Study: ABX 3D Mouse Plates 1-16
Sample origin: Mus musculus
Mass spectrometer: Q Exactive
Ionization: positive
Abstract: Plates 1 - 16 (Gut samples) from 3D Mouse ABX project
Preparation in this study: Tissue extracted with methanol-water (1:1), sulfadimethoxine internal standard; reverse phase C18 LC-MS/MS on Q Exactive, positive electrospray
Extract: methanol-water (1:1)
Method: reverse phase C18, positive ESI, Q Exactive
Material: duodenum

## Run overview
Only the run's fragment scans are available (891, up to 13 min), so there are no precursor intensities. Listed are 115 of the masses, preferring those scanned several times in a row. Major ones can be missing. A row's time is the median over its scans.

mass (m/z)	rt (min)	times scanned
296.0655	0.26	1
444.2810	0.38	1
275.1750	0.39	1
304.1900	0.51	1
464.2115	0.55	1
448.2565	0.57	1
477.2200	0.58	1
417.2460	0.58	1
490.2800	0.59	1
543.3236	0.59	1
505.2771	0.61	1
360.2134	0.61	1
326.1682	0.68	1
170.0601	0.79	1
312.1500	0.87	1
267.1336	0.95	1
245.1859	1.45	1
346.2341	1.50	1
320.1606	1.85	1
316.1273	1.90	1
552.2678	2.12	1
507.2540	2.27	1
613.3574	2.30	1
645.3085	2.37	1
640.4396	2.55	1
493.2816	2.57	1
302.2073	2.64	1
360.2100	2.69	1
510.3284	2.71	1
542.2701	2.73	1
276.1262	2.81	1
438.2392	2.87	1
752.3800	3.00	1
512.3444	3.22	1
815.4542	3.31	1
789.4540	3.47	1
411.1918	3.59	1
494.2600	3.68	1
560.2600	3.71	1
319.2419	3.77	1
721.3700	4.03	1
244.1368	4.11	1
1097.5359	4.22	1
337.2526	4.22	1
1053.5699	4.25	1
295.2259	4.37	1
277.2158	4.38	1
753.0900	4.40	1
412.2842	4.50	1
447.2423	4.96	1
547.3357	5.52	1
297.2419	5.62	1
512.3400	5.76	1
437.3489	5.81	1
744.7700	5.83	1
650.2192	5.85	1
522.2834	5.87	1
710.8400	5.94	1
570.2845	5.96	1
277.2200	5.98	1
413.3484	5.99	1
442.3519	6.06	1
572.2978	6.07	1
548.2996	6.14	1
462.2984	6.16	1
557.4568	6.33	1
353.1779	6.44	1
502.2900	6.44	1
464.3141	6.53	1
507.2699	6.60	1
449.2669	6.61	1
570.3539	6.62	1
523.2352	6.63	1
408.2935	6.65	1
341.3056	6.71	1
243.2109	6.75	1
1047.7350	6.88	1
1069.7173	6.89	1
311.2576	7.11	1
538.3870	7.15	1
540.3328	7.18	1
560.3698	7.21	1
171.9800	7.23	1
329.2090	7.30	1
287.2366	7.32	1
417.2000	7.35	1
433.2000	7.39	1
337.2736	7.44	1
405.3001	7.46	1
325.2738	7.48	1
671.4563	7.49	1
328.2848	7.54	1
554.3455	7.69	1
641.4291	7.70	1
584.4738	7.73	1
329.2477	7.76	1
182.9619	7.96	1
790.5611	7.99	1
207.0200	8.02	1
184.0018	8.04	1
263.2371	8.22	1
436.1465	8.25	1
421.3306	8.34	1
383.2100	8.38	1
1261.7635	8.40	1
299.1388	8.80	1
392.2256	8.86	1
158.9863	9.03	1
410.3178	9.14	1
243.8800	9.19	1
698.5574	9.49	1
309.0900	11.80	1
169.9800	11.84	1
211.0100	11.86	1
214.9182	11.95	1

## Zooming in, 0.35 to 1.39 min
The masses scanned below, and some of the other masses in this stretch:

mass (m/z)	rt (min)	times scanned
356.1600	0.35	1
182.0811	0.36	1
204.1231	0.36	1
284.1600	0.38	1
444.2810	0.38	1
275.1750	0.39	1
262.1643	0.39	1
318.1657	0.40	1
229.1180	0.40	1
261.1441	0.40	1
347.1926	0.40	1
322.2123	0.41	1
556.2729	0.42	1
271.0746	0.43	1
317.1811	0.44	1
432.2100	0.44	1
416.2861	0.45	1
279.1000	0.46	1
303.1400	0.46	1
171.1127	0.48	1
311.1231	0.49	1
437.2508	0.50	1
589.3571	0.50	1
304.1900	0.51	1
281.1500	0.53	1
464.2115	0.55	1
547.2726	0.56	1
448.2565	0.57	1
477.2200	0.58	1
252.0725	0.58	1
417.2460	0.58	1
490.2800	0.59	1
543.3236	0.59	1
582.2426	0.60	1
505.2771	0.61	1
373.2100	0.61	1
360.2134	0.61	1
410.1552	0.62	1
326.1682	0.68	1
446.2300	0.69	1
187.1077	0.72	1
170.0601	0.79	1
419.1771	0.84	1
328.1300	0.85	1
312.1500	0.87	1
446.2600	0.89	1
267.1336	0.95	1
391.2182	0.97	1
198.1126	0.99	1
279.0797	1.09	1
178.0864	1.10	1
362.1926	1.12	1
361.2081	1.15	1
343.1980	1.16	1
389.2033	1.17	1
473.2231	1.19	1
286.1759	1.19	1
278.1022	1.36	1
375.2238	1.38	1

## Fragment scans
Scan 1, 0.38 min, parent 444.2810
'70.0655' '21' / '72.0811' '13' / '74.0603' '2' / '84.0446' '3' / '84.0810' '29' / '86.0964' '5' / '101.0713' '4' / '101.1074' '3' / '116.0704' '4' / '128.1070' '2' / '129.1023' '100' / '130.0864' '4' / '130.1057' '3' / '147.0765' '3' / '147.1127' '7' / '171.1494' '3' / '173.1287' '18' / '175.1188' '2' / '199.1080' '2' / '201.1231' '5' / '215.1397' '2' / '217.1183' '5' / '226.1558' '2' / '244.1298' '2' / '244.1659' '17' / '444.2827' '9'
C20H38N5O6+; most likely C20H37N5O6 as [M+H]+. No structure assigned.
Peak assignments: 444.2827 precursor; 244.1659 C11H22N3O3+; 217.1183 C9H17N2O4+; 201.1231 C9H17N2O3+; 173.1287 C8H17N2O2+; 147.1127 C6H15N2O2+; 129.1023 C6H13N2O+; 86.0964 C5H12N+; 84.0810 C5H10N+; 72.0811 C4H10N+; 70.0655 C4H8N+

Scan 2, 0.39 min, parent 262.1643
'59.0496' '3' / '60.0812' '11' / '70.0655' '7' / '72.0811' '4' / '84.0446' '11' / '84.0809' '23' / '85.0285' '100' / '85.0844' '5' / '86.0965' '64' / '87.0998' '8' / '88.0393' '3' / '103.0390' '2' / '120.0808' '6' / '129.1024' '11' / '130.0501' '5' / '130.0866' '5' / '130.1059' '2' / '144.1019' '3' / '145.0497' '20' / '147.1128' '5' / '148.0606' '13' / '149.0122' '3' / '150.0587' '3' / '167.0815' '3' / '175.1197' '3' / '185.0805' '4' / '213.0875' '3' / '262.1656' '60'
Fragments are those of a acylcarnitine. Mass fits CAR 5:0;O, C12H23NO5, as [M+H]+.
Peak assignments: 262.1656 precursor; 148.0606 C5H10NO4+; 145.0497 C6H9O4+; 130.0866 C6H12NO2+; 130.0501 C5H8NO3+; 120.0808 C8H10N+; 86.0965 C5H12N+; 85.0285 C4H5O2+; 84.0809 C5H10N+; 84.0446 C4H6NO+; 70.0655 C4H8N+; 60.0812 C3H10N+

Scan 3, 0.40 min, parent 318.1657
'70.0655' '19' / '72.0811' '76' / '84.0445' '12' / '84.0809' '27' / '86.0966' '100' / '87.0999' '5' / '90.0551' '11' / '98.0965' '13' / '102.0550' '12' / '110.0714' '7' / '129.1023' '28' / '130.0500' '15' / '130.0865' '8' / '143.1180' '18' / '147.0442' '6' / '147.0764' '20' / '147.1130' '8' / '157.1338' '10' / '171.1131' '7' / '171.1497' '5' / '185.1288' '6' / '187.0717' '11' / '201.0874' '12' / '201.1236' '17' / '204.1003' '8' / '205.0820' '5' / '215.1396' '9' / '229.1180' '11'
C13H24N3O6+; most likely C13H23N3O6 as [M+H]+. No structure assigned.
Peak assignments: 229.1180 C10H17N2O4+ (C3H7NO2 lost); 215.1396 C10H19N2O3+; 205.0820 C7H13N2O5+; 201.1236 C9H17N2O3+; 201.0874 C8H13N2O4+; 187.0717 C7H11N2O4+; 185.1288 C9H17N2O2+; 171.1497 C9H19N2O+; 171.1131 C8H15N2O2+; 157.1338 C8H17N2O+; 147.1130 C6H15N2O2+; 147.0764 C5H11N2O3+; 147.0442 C9H7O2+; 143.1180 C7H15N2O+; 130.0865 C6H12NO2+; 130.0500 C5H8NO3+; 129.1023 C6H13N2O+; 110.0714 C5H8N3+; 102.0550 C4H8NO2+; 98.0965 C6H12N+; 90.0551 C3H8NO2+; 86.0966 C5H12N+; 84.0809 C5H10N+; 84.0445 C4H6NO+; 72.0811 C4H10N+; 70.0655 C4H8N+

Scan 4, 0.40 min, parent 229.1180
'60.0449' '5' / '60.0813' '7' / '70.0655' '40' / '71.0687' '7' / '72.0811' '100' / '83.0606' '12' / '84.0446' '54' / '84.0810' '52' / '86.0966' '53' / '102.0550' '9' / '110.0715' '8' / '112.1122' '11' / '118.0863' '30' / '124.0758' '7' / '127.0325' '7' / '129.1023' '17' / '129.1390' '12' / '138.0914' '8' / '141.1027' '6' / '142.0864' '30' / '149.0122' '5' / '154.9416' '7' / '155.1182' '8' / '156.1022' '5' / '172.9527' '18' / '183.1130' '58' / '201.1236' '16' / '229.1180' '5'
Composition C10H17N2O4+; not identified further. Likely class: Carboxylic acids and derivatives.
Peak assignments: 229.1180 precursor; 201.1236 C9H17N2O3+ (CO lost); 183.1130 C9H15N2O2+ (CH2O2 lost); 156.1022 C8H14NO2+ (C2H3NO2 lost); 155.1182 C8H15N2O+ (C2H2O3 lost); 142.0864 C7H12NO2+ (C3H5NO2 lost); 141.1027 C7H13N2O+ (C3H4O3 lost); 138.0914 C8H12NO+ (C2H5NO3 lost); 129.1390 C7H17N2+ (C3O4 lost); 129.1023 C6H13N2O+; 124.0758 C7H10NO+; 118.0863 C5H12NO2+; 112.1122 C7H14N+; 102.0550 C4H8NO2+; 86.0966 C5H12N+; 84.0810 C5H10N+; 84.0446 C4H6NO+; 83.0606 C4H7N2+; 72.0811 C4H10N+; 70.0655 C4H8N+; 60.0813 C3H10N+; 60.0449 C2H6NO+

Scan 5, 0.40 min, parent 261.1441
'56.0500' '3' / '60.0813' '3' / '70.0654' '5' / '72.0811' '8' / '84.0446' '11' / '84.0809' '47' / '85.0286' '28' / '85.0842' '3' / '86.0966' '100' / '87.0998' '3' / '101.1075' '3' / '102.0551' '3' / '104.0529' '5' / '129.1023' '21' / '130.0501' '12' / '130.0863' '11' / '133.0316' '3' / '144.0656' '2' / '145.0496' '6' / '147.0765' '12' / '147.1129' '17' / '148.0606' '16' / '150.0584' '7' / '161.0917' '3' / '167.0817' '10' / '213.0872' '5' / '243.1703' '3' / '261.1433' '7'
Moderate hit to Leu-Glu, CC(C)CC(N)C(=O)NC(CCC(=O)O)C(=O)O; C11H20N2O5 as [M+H]+. The formula is firmer than the structure. (Carboxylic acids and derivatives).
Peak assignments: 261.1433 precursor; 148.0606 C5H10NO4+; 147.1129 C6H15N2O2+; 147.0765 C5H11N2O3+; 130.0863 C6H12NO2+; 130.0501 C5H8NO3+; 129.1023 C6H13N2O+; 102.0551 C4H8NO2+; 86.0966 C5H12N+; 85.0286 C4H5O2+; 84.0809 C5H10N+; 84.0446 C4H6NO+; 72.0811 C4H10N+; 70.0654 C4H8N+

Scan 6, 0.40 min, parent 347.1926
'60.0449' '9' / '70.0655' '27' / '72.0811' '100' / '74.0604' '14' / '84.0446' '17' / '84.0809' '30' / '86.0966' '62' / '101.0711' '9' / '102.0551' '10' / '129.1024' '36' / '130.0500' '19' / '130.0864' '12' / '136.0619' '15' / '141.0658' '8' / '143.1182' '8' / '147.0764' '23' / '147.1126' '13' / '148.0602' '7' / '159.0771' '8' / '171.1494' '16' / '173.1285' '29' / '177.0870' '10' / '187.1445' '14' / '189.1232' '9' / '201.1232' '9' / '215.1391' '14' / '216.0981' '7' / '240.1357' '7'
C14H27N4O6+; most likely C14H26N4O6 as [M+H]+. No structure assigned. Likely class: Polypeptides.
Peak assignments: 216.0981 C8H14N3O4+; 215.1391 C10H19N2O3+; 201.1232 C9H17N2O3+; 189.1232 C8H17N2O3+; 187.1445 C9H19N2O2+; 177.0870 C6H13N2O4+; 173.1285 C8H17N2O2+; 171.1494 C9H19N2O+; 159.0771 C6H11N2O3+; 148.0602 C5H10NO4+; 147.1126 C6H15N2O2+; 147.0764 C5H11N2O3+; 143.1182 C7H15N2O+; 141.0658 C6H9N2O2+; 130.0864 C6H12NO2+; 130.0500 C5H8NO3+; 129.1024 C6H13N2O+; 102.0551 C4H8NO2+; 101.0711 C4H9N2O+; 86.0966 C5H12N+; 84.0809 C5H10N+; 84.0446 C4H6NO+; 74.0604 C3H8NO+; 72.0811 C4H10N+; 70.0655 C4H8N+; 60.0449 C2H6NO+

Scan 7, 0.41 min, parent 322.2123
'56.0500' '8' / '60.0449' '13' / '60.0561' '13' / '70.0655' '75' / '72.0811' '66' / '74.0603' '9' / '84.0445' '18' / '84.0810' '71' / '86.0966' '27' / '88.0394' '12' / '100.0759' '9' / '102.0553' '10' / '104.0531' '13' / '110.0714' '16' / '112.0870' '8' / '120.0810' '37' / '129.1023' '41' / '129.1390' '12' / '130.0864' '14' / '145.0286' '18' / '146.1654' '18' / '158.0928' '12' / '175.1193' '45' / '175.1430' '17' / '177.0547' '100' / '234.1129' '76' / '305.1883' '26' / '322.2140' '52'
C17H28N3O3+; most likely C17H27N3O3 as [M+H]+. No structure assigned.
Structure candidates for C17H27N3O3 [M+H]+, most likely first: 0.20 COc1cc(C=CC(=O)NCCCCNCCCN)ccc1O; 0.15 COc1cc(C=CC(=O)NCCCNCCCCN)ccc1O (in silico); 0.03 COc1cc(C=CC(=O)N(CCCN)CCCCN)ccc1O; 0.62 not listed
Peak assignments: 322.2140 precursor; 234.1129 C13H16NO3+ (C4H12N2 lost); 177.0547 C10H9O3+; 158.0928 C6H12N3O2+; 146.1654 C7H20N3+; 145.0286 C9H5O2+; 130.0864 C6H12NO2+; 129.1390 C7H17N2+; 129.1023 C6H13N2O+; 120.0810 C8H10N+; 112.0870 C5H10N3+; 110.0714 C5H8N3+; 102.0553 C4H8NO2+; 100.0759 C5H10NO+; 88.0394 C3H6NO2+; 86.0966 C5H12N+; 84.0810 C5H10N+; 84.0445 C4H6NO+; 74.0603 C3H8NO+; 72.0811 C4H10N+; 70.0655 C4H8N+; 60.0449 C2H6NO+; 56.0500 C3H6N+

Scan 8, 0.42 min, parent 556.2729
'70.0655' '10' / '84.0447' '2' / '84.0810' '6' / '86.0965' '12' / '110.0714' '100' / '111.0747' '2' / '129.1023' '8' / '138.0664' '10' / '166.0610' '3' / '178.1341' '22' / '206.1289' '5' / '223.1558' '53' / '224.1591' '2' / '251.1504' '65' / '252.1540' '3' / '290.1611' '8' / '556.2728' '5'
Composition C23H38N7O9+; not identified further. Likely class: Polypeptides.
Peak assignments: 556.2728 precursor; 223.1558 C11H19N4O+; 206.1289 C11H16N3O+; 178.1341 C10H16N3+; 138.0664 C6H8N3O+; 129.1023 C6H13N2O+; 110.0714 C5H8N3+; 86.0965 C5H12N+; 84.0810 C5H10N+; 70.0655 C4H8N+

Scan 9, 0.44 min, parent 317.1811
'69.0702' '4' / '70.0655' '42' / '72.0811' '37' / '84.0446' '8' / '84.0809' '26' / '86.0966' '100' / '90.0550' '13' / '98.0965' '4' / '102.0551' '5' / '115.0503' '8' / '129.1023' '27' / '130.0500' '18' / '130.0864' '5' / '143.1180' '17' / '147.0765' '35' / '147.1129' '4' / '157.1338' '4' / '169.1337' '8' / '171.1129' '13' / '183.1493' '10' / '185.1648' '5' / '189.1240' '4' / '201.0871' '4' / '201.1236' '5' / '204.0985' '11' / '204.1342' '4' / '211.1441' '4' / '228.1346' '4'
C13H25N4O5+; most likely C13H24N4O5 as [M+H]+. No structure assigned.
Peak assignments: 228.1346 C10H18N3O3+ (C3H7NO2 lost); 211.1441 C11H19N2O2+; 204.0985 C7H14N3O4+; 201.1236 C9H17N2O3+; 185.1648 C10H21N2O+; 183.1493 C10H19N2O+; 171.1129 C8H15N2O2+; 169.1337 C9H17N2O+; 157.1338 C8H17N2O+; 147.1129 C6H15N2O2+; 147.0765 C5H11N2O3+; 143.1180 C7H15N2O+; 130.0864 C6H12NO2+; 130.0500 C5H8NO3+; 129.1023 C6H13N2O+; 115.0503 C4H7N2O2+; 102.0551 C4H8NO2+; 90.0550 C3H8NO2+; 86.0966 C5H12N+; 84.0809 C5H10N+; 84.0446 C4H6NO+; 72.0811 C4H10N+; 70.0655 C4H8N+

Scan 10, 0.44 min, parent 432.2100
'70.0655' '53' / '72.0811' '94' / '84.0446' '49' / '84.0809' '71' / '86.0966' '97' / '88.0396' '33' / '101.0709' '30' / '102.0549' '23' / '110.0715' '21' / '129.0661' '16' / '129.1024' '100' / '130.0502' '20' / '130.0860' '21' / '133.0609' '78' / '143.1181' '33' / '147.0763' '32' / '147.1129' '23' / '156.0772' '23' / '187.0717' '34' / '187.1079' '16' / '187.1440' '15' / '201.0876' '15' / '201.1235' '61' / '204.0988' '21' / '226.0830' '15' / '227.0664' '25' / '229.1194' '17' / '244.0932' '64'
C17H30N5O8+; most likely C17H29N5O8 as [M+H]+. No structure assigned. Likely class: Carboxylic acids and derivatives.
Structure candidates for C17H29N5O8 [M+H]+, most likely first: 0.15 CC(NC(=O)C(CCC(N)=O)NC(=O)C(N)CC(=O)O)C(=O)NC(C(=O)O)C(C)C (in silico); 0.85 not listed
Peak assignments: 244.0932 C9H14N3O5+; 229.1194 C10H17N2O4+; 227.0664 C9H11N2O5+; 226.0830 C9H12N3O4+; 204.0988 C7H14N3O4+; 201.1235 C9H17N2O3+; 201.0876 C8H13N2O4+; 187.1440 C9H19N2O2+; 187.1079 C8H15N2O3+; 187.0717 C7H11N2O4+; 156.0772 C6H10N3O2+; 147.1129 C6H15N2O2+; 147.0763 C5H11N2O3+; 143.1181 C7H15N2O+; 133.0609 C4H9N2O3+; 130.0860 C6H12NO2+; 130.0502 C5H8NO3+; 129.1024 C6H13N2O+; 129.0661 C5H9N2O2+; 110.0715 C5H8N3+; 102.0549 C4H8NO2+; 101.0709 C4H9N2O+; 88.0396 C3H6NO2+; 86.0966 C5H12N+; 84.0809 C5H10N+; 84.0446 C4H6NO+; 72.0811 C4H10N+; 70.0655 C4H8N+

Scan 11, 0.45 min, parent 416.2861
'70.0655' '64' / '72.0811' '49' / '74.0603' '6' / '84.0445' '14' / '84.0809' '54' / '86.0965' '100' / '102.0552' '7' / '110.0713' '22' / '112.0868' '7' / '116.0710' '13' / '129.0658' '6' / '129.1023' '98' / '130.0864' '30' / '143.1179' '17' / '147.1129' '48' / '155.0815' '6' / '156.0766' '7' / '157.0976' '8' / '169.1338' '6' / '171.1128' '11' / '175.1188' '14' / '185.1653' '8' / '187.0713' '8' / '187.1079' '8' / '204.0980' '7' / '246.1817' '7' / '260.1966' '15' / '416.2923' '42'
Level 3: related to the [M+H]+ ion of leucylvalyllysine, CC(C)CC(N)C(=O)NC(C(=O)NC(CCCCN)C(=O)O)C(C)C, with +C2H3NO (+57.0215 Da). Ion C19H38N5O5+, neutral C19H37N5O5. The formula is firmer than the structure.
Peak assignments: 260.1966 C12H26N3O3+; 246.1817 C11H24N3O3+; 204.0980 C7H14N3O4+; 187.1079 C8H15N2O3+; 187.0713 C7H11N2O4+; 185.1653 C10H21N2O+; 156.0766 C6H10N3O2+; 147.1129 C6H15N2O2+; 143.1179 C7H15N2O+; 130.0864 C6H12NO2+; 129.1023 C6H13N2O+; 129.0658 C5H9N2O2+; 116.0710 C5H10NO2+; 110.0713 C5H8N3+; 102.0552 C4H8NO2+; 86.0965 C5H12N+; 84.0809 C5H10N+; 84.0445 C4H6NO+; 72.0811 C4H10N+; 70.0655 C4H8N+

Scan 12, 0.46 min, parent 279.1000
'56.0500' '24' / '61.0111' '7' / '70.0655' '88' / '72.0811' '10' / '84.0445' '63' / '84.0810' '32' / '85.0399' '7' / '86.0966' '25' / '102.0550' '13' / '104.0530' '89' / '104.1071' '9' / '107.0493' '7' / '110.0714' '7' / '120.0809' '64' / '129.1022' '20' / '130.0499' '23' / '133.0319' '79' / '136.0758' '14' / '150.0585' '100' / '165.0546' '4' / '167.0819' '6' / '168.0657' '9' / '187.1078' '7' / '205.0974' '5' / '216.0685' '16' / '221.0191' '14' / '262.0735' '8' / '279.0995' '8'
[M+H]+ of C10H18N2O5S: gamma-Glutamylmethionine, CSCCC(NC(=O)CCC(N)C(=O)O)C(=O)O. Likely class: Carboxylic acids and derivatives.
Structure candidates for C10H18N2O5S [M+H]+, most likely first: 0.95 gamma-Glutamylmethionine, CSCCC(NC(=O)CCC(N)C(=O)O)C(=O)O; 0.05 not listed
Peak assignments: 279.0995 precursor; 262.0735 C10H16NO5S+ (NH3 lost); 216.0685 C9H14NO3S+ (CH5NO2 lost); 187.1078 C8H15N2O3+ (C2H4O2S lost); 168.0657 C8H10NO3+; 167.0819 C8H11N2O2+; 165.0546 C9H9O3+; 150.0585 C5H12NO2S+ (*NC(CCSC)C(=O)O); 136.0758 C8H10NO+; 133.0319 C5H9O2S+ (*C(CCSC)C(=O)O); 130.0499 C5H8NO3+ (*C(=O)CCC(N)C(=O)O); 129.1022 C6H13N2O+; 120.0809 C8H10N+; 107.0493 C7H7O+; 104.1071 C5H14NO+; 104.0530 C4H10NS+; 102.0550 C4H8NO2+ (*CCC(N)C(=O)O); 86.0966 C5H12N+; 85.0399 C3H5N2O+; 84.0810 C5H10N+; 84.0445 C4H6NO+; 72.0811 C4H10N+; 70.0655 C4H8N+; 61.0111 C2H5S+; 56.0500 C3H6N+

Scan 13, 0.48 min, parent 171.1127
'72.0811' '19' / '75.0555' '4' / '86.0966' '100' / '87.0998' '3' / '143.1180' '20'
Composition C8H15N2O2+; not identified further. Likely class: Carboxylic acids and derivatives.
Peak assignments: 143.1180 C7H15N2O+ (CO lost); 86.0966 C5H12N+ (C3H3NO2 lost); 72.0811 C4H10N+ (C4H5NO2 lost)

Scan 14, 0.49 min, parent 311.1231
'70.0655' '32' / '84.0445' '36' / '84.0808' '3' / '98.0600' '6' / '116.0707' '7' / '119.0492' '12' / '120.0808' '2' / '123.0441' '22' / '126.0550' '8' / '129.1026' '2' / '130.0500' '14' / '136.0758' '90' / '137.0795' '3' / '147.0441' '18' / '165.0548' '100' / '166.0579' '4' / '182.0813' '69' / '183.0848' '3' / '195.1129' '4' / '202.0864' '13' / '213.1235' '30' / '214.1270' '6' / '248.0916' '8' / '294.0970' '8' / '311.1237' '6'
[M+H]+ of Glutamyltyrosine (C14H18N2O6); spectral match. NC(CCC(O)=NC(Cc1ccc(O)cc1)C(=O)O)C(=O)O.
Peak assignments: 311.1237 precursor; 294.0970 C14H16NO6+ (NH3 lost); 248.0916 C13H14NO4+ (CH5NO2 lost); 202.0864 C12H12NO2+; 182.0813 C9H12NO3+; 165.0548 C9H9O3+ (*C(Cc1ccc(O)cc1)C(=O)O); 147.0441 C9H7O2+; 136.0758 C8H10NO+ tyrosine immonium; 130.0500 C5H8NO3+; 123.0441 C7H7O2+; 119.0492 C8H7O+; 84.0445 C4H6NO+

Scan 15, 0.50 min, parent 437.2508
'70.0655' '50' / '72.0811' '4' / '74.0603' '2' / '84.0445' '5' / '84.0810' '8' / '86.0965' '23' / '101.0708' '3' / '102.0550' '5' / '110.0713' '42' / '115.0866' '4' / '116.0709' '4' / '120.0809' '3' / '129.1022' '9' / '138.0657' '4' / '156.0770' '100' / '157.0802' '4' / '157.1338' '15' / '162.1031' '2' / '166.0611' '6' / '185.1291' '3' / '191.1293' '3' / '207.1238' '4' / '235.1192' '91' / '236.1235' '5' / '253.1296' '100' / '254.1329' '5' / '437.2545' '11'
C20H33N6O5+; most likely C20H32N6O5 as [M+H]+. No structure assigned.
Structure candidates for C20H32N6O5 [M+H]+, most likely first: 0.08 CCC(C)C(NC(=O)C(C)N)C(=O)N1CCCC1C(=O)NC(Cc1cnc[nH]1)C(=O)O (in silico); 0.07 CC(C)CC(NC(=O)C(C)N)C(=O)N1CCCC1C(=O)NC(Cc1cnc[nH]1)C(=O)O (in silico); 0.85 not listed
Peak assignments: 437.2545 precursor; 253.1296 C11H17N4O3+; 235.1192 C11H15N4O2+; 166.0611 C7H8N3O2+; 157.1338 C8H17N2O+; 156.0770 C6H10N3O2+; 138.0657 C6H8N3O+; 129.1022 C6H13N2O+; 116.0709 C5H10NO2+; 110.0713 C5H8N3+; 102.0550 C4H8NO2+; 86.0965 C5H12N+; 84.0810 C5H10N+; 84.0445 C4H6NO+; 72.0811 C4H10N+; 70.0655 C4H8N+

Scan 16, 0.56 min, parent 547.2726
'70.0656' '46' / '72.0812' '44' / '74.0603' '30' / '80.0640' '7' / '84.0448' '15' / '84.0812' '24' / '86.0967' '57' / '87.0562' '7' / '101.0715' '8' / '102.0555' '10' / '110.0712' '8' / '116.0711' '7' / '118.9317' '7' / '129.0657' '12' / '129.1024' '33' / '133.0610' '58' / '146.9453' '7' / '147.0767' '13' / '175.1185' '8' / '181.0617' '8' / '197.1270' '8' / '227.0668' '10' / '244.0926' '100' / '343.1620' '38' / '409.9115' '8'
C22H39N6O10+; most likely C22H38N6O10 as [M+H]+. No structure assigned.
Structure candidates for C22H38N6O10 [M+H]+, most likely first: 0.10 CC(C)C(NC(=O)C(CCC(N)=O)NC(=O)C(N)CC(=O)O)C(=O)NC(C(=O)NC(CO)C(=O)O)C(C)C (in silico); 0.90 not listed
Peak assignments: 343.1620 C14H23N4O6+; 244.0926 C9H14N3O5+; 227.0668 C9H11N2O5+; 181.0617 C8H9N2O3+; 175.1185 C6H15N4O2+; 147.0767 C5H11N2O3+; 133.0610 C4H9N2O3+; 129.1024 C6H13N2O+; 129.0657 C5H9N2O2+; 116.0711 C5H10NO2+; 110.0712 C5H8N3+; 102.0555 C4H8NO2+; 101.0715 C4H9N2O+; 87.0562 C3H7N2O+; 86.0967 C5H12N+; 84.0812 C5H10N+; 84.0448 C4H6NO+; 74.0603 C3H8NO+; 72.0812 C4H10N+; 70.0656 C4H8N+

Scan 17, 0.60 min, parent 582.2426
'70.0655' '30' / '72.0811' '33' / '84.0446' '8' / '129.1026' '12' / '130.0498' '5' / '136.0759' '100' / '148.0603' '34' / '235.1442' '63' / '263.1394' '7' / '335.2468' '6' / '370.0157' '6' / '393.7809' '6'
C25H36N5O11+; most likely C25H35N5O11 as [M+H]+. No structure assigned. Likely class: Polypeptides.
Structure candidates for C25H35N5O11 [M+H]+, most likely first: 0.22 CC(C)C(NC(=O)C(N)Cc1ccc(O)cc1)C(=O)NCC(=O)NC(CC(=O)O)C(=O)NC(CCC(=O)O)C(=O)O (in silico); 0.78 not listed
Peak assignments: 370.0157 C12H8N3O11+; 263.1394 C14H19N2O3+; 235.1442 C13H19N2O2+; 148.0603 C5H10NO4+; 136.0759 C8H10NO+; 130.0498 C5H8NO3+; 129.1026 C6H13N2O+; 84.0446 C4H6NO+; 72.0811 C4H10N+; 70.0655 C4H8N+

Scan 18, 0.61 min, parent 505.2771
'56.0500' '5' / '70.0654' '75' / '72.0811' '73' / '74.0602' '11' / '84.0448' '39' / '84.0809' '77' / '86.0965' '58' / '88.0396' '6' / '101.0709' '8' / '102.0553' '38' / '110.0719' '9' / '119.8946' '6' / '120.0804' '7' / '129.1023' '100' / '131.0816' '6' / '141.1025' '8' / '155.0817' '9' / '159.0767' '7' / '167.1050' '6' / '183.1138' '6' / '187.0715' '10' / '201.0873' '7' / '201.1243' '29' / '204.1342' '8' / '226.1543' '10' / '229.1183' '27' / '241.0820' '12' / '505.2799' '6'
Composition C24H37N6O6+; not identified further. Likely class: Polypeptides.
Peak assignments: 505.2799 precursor; 241.0820 C10H13N2O5+; 229.1183 C10H17N2O4+; 204.1342 C8H18N3O3+; 201.1243 C9H17N2O3+; 201.0873 C8H13N2O4+; 187.0715 C7H11N2O4+; 183.1138 C9H15N2O2+; 167.1050 C6H11N6+; 159.0767 C6H11N2O3+; 155.0817 C7H11N2O2+; 141.1025 C7H13N2O+; 131.0816 C5H11N2O2+; 129.1023 C6H13N2O+; 120.0804 C8H10N+; 110.0719 C5H8N3+; 102.0553 C4H8NO2+; 101.0709 C4H9N2O+; 88.0396 C3H6NO2+; 86.0965 C5H12N+; 84.0809 C5H10N+; 84.0448 C4H6NO+; 74.0602 C3H8NO+; 72.0811 C4H10N+; 70.0654 C4H8N+; 56.0500 C3H6N+

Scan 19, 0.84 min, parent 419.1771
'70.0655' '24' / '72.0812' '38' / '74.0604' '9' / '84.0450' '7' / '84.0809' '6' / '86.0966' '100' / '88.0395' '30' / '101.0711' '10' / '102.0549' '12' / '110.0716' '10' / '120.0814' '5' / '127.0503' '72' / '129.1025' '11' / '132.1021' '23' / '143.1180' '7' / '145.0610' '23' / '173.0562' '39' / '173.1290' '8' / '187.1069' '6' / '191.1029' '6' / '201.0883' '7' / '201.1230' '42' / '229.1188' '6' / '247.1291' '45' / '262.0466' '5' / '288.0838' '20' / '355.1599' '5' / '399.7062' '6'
C16H27N4O9+; most likely C16H26N4O9 as [M+H]+. No structure assigned. Likely class: Polypeptides.
Structure candidates for C16H26N4O9 [M+H]+, most likely first: 0.07 CC(C)CC(NC(=O)C(CC(=O)O)NC(=O)C(CC(=O)O)NC(=O)CN)C(=O)O (in silico); 0.05 CCC(C)C(NC(=O)C(CC(=O)O)NC(=O)C(CC(=O)O)NC(=O)CN)C(=O)O (in silico); 0.88 not listed
Peak assignments: 288.0838 C10H14N3O7+; 247.1291 C10H19N2O5+; 229.1188 C10H17N2O4+; 201.1230 C9H17N2O3+; 191.1029 C7H15N2O4+; 173.1290 C8H17N2O2+; 173.0562 C6H9N2O4+; 145.0610 C5H9N2O3+; 143.1180 C7H15N2O+; 132.1021 C6H14NO2+; 129.1025 C6H13N2O+; 127.0503 C5H7N2O2+; 120.0814 C8H10N+; 110.0716 C5H8N3+; 102.0549 C4H8NO2+; 101.0711 C4H9N2O+; 88.0395 C3H6NO2+; 86.0966 C5H12N+; 84.0809 C5H10N+; 84.0450 C4H6NO+; 74.0604 C3H8NO+; 72.0812 C4H10N+; 70.0655 C4H8N+

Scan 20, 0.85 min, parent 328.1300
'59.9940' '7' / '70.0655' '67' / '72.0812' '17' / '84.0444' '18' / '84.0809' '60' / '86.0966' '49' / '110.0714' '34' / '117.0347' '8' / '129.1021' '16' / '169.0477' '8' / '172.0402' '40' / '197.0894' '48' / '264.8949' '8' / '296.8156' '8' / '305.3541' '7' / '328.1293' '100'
C12H23N3NaO4S+; most likely C12H23N3O4S as [M+Na]+. No structure assigned.
Peak assignments: 328.1293 precursor; 197.0894 C7H14N2NaO3+; 169.0477 C6H10NaO4+; 129.1021 C6H13N2O+; 117.0347 C8H5O+; 110.0714 C5H8N3+; 86.0966 C5H12N+; 84.0809 C5H10N+; 84.0444 C4H6NO+; 72.0812 C4H10N+; 70.0655 C4H8N+

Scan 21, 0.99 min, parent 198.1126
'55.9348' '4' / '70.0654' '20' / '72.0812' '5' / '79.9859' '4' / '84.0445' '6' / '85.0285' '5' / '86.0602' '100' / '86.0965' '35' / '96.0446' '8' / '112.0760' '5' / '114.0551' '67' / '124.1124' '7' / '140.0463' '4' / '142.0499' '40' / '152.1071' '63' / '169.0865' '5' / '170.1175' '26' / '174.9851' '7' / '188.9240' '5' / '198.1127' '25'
Composition C10H16NO3+; not identified further.
Peak assignments: 198.1127 precursor; 170.1175 C9H16NO2+ (CO lost); 169.0865 C9H13O3+ (CH3N lost); 152.1071 C9H14NO+ (CH2O2 lost); 142.0499 C6H8NO3+ (C4H8 lost); 124.1124 C8H14N+ (C2H2O3 lost); 114.0551 C5H8NO2+ (C5H8O lost); 112.0760 C6H10NO+ (C4H6O2 lost); 96.0446 C5H6NO+; 86.0965 C5H12N+; 86.0602 C4H8NO+; 85.0285 C4H5O2+; 84.0445 C4H6NO+; 72.0812 C4H10N+; 70.0654 C4H8N+

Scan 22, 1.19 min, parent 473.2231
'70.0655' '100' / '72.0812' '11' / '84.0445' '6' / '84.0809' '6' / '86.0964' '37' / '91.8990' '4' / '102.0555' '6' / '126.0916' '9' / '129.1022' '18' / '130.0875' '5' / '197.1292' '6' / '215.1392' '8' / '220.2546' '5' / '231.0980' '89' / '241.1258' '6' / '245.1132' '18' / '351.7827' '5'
C20H33N4O9+; most likely C20H32N4O9 as [M+H]+. No structure assigned. Likely class: Polypeptides.
Structure candidates for C20H32N4O9 [M+H]+, most likely first: 0.06 CCC(C)C(NC(=O)C(N)CCC(=O)O)C(=O)N1CCCC1C(=O)NC(CC(=O)O)C(=O)O (in silico); 0.04 CC(C)CC(NC(=O)C(N)CCC(=O)O)C(=O)N1CCCC1C(=O)NC(CC(=O)O)C(=O)O (in silico); 0.04 CCC(C)C(N)C(=O)NC(CCC(=O)O)C(=O)N1CCCC1C(=O)NC(CC(=O)O)C(=O)O (in silico); 0.86 not listed
Peak assignments: 245.1132 C10H17N2O5+; 231.0980 C9H15N2O5+; 215.1392 C10H19N2O3+; 197.1292 C10H17N2O2+; 129.1022 C6H13N2O+; 126.0916 C7H12NO+; 102.0555 C4H8NO2+; 86.0964 C5H12N+; 84.0809 C5H10N+; 84.0445 C4H6NO+; 72.0812 C4H10N+; 70.0655 C4H8N+

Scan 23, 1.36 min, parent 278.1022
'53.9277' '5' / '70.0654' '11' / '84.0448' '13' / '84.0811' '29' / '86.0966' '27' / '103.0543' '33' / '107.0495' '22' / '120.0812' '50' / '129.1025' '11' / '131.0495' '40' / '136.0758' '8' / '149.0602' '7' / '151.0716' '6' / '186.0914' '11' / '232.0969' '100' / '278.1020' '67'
C14H16NO5+; most likely C14H15NO5 as [M+H]+. No structure assigned.
Structure candidates, most likely first: 0.17 O=C(O)C1CCC(=O)N1C(Cc1ccccc1)C(=O)O as [M+H]+ (in silico); 0.07 2-[[(1R)-1-carboxy-2-phenylethyl]amino]pentanedioic acid, O=C(O)CCC(NC(Cc1ccccc1)C(=O)O)C(=O)O as [M+H-H2O]+; 0.05 O=C(O)C1CC(=O)N(C(Cc2ccccc2)C(=O)O)C1 as [M+H]+; 0.04 CC(=CC(=O)O)C(=O)NC(Cc1ccccc1)C(=O)O as [M+H]+; 0.67 not listed
Peak assignments: 278.1020 precursor; 232.0969 C13H14NO3+ (CH2O2 lost); 186.0914 C12H12NO+ (C2H4O4 lost); 149.0602 C9H9O2+; 136.0758 C8H10NO+; 131.0495 C9H7O+; 120.0812 C8H10N+; 107.0495 C7H7O+; 103.0543 C8H7+; 84.0811 C5H10N+; 84.0448 C4H6NO+; 70.0654 C4H8N+

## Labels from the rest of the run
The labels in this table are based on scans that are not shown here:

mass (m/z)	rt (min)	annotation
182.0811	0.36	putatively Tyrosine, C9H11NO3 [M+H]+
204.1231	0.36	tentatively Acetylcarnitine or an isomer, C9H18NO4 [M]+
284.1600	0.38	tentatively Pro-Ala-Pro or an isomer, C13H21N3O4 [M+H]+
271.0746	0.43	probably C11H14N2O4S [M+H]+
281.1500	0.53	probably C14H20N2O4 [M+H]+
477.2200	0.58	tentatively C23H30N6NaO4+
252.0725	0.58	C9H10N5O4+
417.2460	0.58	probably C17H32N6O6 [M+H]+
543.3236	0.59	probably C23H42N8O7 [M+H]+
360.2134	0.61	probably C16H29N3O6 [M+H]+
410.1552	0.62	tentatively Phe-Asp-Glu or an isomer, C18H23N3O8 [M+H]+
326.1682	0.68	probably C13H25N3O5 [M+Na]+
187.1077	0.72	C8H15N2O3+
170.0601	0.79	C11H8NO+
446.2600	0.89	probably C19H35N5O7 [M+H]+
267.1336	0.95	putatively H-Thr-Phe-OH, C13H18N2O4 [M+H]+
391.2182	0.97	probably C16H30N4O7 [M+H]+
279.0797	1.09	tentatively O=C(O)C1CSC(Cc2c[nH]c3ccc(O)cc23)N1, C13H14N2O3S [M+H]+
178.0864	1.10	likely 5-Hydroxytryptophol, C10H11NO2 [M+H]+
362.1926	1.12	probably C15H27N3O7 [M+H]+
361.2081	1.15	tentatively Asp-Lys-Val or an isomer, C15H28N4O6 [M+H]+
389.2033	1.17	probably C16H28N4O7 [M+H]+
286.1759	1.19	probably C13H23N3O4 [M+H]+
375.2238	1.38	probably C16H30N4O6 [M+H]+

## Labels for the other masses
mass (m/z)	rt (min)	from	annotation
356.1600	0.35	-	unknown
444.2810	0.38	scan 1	probably C20H37N5O6 [M+H]+
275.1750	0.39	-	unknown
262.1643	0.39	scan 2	CAR 5:0;O, C12H23NO5 [M+H]+
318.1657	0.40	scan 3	probably C13H23N3O6 [M+H]+
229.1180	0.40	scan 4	C10H17N2O4+
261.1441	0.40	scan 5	tentatively Leu-Glu or an isomer, C11H20N2O5 [M+H]+
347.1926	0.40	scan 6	probably C14H26N4O6 [M+H]+
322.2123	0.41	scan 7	probably C17H27N3O3 [M+H]+
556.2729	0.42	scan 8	C23H38N7O9+
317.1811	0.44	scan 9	probably C13H24N4O5 [M+H]+
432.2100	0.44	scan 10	probably C17H29N5O8 [M+H]+
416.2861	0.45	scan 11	probably C19H37N5O5 [M+H]+
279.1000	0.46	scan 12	gamma-Glutamylmethionine, C10H18N2O5S [M+H]+
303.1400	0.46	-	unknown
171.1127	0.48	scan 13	C8H15N2O2+
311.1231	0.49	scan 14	putatively Glutamyltyrosine, C14H18N2O6 [M+H]+
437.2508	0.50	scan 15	probably C20H32N6O5 [M+H]+
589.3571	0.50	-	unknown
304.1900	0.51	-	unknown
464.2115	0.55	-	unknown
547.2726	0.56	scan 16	probably C22H38N6O10 [M+H]+
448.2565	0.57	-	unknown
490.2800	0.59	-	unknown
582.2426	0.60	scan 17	probably C25H35N5O11 [M+H]+
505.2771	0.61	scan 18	C24H37N6O6+
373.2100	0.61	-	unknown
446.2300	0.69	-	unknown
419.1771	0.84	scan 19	probably C16H26N4O9 [M+H]+
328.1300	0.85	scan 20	probably C12H23N3O4S [M+Na]+
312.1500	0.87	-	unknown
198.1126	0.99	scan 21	C10H16NO3+
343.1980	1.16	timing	probably [M+H-H2O]+ of the molecule that gives 361.2081 (tentatively Asp-Lys-Val or an isomer)
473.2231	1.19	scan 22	probably C20H32N4O9 [M+H]+
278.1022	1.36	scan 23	probably C14H15NO5 [M+H]+

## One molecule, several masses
- At 1.15 min, 2 masses probably come from one molecule, tentatively Asp-Lys-Val or an isomer (C15H28N4O6): 361.2081 [M+H]+ and 343.1980 [M+H-H2O]+.